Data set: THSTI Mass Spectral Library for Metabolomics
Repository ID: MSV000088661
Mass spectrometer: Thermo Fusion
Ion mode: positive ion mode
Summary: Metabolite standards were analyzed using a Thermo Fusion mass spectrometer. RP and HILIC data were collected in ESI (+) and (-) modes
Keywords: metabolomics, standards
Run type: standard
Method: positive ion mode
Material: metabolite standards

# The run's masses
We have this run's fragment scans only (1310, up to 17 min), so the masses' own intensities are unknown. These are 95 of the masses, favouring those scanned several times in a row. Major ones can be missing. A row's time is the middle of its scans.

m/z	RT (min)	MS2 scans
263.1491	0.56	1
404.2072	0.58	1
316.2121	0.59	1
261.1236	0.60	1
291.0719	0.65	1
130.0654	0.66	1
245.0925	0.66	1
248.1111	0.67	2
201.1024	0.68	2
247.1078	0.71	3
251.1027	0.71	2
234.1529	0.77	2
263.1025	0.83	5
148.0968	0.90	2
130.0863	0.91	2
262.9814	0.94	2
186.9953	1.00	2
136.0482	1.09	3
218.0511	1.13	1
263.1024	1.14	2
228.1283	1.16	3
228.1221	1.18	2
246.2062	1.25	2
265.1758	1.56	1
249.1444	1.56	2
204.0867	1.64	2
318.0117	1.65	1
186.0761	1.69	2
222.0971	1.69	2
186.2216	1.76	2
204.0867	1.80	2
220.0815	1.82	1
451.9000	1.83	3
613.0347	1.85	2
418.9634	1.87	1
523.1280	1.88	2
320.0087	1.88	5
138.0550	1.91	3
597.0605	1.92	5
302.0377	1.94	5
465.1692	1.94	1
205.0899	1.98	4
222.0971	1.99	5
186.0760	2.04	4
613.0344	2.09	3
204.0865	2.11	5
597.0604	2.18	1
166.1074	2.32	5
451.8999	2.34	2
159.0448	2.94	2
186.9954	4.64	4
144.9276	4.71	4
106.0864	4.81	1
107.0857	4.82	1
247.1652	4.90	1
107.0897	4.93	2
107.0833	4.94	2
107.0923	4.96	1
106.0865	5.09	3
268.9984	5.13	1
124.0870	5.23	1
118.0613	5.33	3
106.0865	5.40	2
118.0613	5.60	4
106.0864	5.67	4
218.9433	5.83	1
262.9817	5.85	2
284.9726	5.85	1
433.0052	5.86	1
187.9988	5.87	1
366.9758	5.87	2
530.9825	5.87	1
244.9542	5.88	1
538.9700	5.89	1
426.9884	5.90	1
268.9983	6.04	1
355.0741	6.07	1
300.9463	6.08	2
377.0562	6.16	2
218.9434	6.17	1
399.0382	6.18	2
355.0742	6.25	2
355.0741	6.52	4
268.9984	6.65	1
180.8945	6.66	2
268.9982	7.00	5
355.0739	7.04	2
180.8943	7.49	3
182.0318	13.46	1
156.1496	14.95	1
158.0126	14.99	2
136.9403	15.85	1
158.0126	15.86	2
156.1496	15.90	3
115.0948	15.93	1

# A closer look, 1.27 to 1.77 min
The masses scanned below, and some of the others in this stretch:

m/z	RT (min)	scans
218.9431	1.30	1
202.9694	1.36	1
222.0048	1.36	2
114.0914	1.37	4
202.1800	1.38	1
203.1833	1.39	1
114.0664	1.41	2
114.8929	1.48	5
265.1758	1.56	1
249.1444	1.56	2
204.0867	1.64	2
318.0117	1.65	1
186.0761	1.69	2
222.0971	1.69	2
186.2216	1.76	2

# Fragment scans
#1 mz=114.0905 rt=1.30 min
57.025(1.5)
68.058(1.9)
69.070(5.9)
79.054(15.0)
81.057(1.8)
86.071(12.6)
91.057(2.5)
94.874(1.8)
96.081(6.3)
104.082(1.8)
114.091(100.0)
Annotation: Ion formula C6H12NO+; adduct and structure open. Confidence 0.92.

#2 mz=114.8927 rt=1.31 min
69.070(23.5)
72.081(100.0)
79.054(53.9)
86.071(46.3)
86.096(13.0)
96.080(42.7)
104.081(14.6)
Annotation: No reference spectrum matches. No confident formula.

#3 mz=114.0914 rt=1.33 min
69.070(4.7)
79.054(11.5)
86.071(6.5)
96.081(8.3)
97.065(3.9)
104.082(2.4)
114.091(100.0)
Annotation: [M+H]+ of C6H11NO; best candidate, uncertain: Caprolactam, OC1=NCCCCC1. Confidence 0.69.
Candidates for C6H11NO [M+H]+, with the chance of each:
  Caprolactam, OC1=NCCCCC1 0.69
  other 0.31

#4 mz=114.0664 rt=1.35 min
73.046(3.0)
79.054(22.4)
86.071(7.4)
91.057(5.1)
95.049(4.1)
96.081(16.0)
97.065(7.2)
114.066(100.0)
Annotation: Ion formula probably C4H8N3O+.

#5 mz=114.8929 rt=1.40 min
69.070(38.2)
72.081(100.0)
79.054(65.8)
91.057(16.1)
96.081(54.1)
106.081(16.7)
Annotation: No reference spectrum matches. No confident formula.

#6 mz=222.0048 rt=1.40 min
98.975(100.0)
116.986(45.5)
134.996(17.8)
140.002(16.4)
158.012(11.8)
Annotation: Reads as calcium adduct ion (CaC6H9NO4Na+). Confidence 0.94.

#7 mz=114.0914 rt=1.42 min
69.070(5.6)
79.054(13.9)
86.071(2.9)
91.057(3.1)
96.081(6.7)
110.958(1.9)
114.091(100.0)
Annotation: Ion formula C6H12NO+; adduct and structure open. Confidence 1.00.

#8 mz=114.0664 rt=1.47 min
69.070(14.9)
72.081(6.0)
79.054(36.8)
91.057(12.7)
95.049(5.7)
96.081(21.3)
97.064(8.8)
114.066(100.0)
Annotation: Ion formula probably C4H8N3O+.

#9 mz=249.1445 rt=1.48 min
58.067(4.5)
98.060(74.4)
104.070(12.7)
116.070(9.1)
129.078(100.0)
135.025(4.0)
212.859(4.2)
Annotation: Ion formula probably C10H21N2O5+. This ion alone may not settle the call. Confidence 0.56.

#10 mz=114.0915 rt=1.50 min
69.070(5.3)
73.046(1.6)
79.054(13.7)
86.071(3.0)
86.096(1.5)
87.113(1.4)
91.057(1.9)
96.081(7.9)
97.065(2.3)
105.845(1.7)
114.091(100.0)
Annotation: Ion formula C6H12NO+; adduct and structure open. Confidence 1.00.

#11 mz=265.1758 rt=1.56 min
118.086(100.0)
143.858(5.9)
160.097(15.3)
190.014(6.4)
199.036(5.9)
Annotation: Likely formula C11H24N2O5 ([M+H]+, ion C11H25N2O5+). Confidence 0.73. Class: Carboxylic acids and derivatives.

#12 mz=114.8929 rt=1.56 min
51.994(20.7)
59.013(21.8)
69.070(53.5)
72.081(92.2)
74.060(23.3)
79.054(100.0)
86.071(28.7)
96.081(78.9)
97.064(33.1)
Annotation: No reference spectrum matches. No confident formula.

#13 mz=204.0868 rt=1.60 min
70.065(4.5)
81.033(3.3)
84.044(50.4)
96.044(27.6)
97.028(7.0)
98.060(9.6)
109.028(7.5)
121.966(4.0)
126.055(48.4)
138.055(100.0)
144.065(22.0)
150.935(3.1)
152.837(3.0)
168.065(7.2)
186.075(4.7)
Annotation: [M+H-H2O]+ of N-acetylglucosamine (C8H15NO6); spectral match. CC(=O)NC1C(O)OC(CO)C(O)C1O The spectrum does not separate it from N-Acetyl-D-Mannosamine (CC(O)=NC(C=O)C(O)C(O)C(O)CO).

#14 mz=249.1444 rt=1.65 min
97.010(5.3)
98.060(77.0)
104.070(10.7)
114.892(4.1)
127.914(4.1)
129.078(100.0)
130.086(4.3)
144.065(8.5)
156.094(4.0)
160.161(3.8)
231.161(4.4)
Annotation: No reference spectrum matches. Formula candidates: C10H21N2O5+ 0.76. Fragments with one fitting formula: 144.065 C6H10NO3+, 104.070 C4H10NO2+, 98.060 C5H8NO+.

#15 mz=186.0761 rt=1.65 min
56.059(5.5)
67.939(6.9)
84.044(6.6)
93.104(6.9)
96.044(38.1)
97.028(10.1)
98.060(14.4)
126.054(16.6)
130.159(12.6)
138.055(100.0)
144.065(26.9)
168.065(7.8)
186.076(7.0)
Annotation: Elutes with scan 13, and the two masses fit one molecule, C8H15NO6, as [M+H-H2O]+ there and [M+H-2H2O]+ here. The ion is then C8H12NO4+.

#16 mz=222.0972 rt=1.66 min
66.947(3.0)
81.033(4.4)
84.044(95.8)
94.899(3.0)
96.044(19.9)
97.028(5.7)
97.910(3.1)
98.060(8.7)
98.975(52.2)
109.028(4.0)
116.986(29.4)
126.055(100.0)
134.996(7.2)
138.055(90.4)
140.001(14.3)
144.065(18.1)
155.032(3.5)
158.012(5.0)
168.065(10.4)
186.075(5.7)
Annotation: Comes out with scan 13, and together they fit one molecule, C8H15NO6, as [M+H-H2O]+ there and [M+H]+ here. Likely N-acetylglucosamine, CC(=O)NC1C(O)OC(CO)C(O)C1O or a close isomer (C8H15NO6, [M+H]+). Confidence 0.71.
Candidates for C8H15NO6 [M+H]+, with the chance of each:
  N-acetylglucosamine, CC(=O)NC1C(O)OC(CO)C(O)C1O 0.35
  N-Acetyl-D-Mannosamine, CC(=O)NC(C=O)C(O)C(O)C(O)CO 0.12
  other 0.53

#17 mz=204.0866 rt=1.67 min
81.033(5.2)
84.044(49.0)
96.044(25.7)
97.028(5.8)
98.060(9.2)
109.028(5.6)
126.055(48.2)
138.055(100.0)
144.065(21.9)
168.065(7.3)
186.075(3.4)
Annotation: C8H15NO6, seen as [M+H-H2O]+. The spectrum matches N-acetylglucosamine, CC(=O)NC1C(O)OC(CO)C(O)C1O (MSI level 2). Could also be N-Acetyl-D-Mannosamine (CC(O)=NC(C=O)C(O)C(O)C(O)CO).

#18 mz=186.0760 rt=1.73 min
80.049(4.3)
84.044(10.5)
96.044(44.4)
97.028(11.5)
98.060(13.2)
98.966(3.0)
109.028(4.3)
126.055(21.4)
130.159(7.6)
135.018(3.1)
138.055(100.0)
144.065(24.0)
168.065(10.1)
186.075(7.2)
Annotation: Comes out with scan 13, and the two masses fit one molecule, C8H15NO6, as [M+H-H2O]+ there and [M+H-2H2O]+ here. So this ion is probably C8H12NO4+.

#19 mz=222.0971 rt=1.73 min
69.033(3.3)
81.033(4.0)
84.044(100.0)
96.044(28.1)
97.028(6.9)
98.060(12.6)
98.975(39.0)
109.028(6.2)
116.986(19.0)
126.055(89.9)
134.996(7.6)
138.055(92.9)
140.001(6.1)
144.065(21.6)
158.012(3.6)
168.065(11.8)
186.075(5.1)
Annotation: Comes out with scan 13, and the two masses fit one molecule, C8H15NO6, as [M+H-H2O]+ there and [M+H]+ here. C8H15NO6, seen as [M+H]+. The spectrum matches N-acetylglucosamine, CC(=O)NC1C(O)OC(CO)C(O)C1O (MSI level 2). Alternative with the same formula: N-Acetyl-D-Mannosamine (CC(O)=NC(C=O)C(O)C(O)C(O)CO).

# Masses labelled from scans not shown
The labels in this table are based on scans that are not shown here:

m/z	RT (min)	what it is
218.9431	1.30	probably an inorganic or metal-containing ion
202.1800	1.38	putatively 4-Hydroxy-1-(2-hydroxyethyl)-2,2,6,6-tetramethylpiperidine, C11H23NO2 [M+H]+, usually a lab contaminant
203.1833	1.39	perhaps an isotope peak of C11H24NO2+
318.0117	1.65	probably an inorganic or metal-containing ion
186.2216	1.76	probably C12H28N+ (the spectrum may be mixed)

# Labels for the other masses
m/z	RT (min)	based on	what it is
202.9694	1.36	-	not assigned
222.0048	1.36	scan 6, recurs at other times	probably a calcium adduct ion (perhaps background, or a peak's tail)
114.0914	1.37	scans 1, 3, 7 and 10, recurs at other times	tentatively Caprolactam, C6H11NO [M+H]+, usually a lab contaminant (perhaps background, or a peak's tail)
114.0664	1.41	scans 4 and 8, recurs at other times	tentatively C4H8N3O+ (perhaps background, or a peak's tail)
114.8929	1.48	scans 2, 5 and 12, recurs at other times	not assigned (perhaps background, or a peak's tail)
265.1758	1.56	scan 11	probably C11H24N2O5 [M+H]+
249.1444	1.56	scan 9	tentatively C10H21N2O5+
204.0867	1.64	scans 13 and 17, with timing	probably [M+H-H2O]+ of the molecule that gives 222.0971 (likely N-acetylglucosamine or an isomer)
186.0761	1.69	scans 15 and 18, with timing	probably [M+H-2H2O]+ of the molecule that gives 222.0971 (likely N-acetylglucosamine or an isomer)
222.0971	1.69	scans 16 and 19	likely N-acetylglucosamine or an isomer, C8H15NO6 [M+H]+

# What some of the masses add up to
- At 1.69 min, 3 masses probably come from one molecule, likely N-acetylglucosamine or an isomer (C8H15NO6): 222.0971 [M+H]+, 204.0867 [M+H-H2O]+ and 186.0761 [M+H-2H2O]+.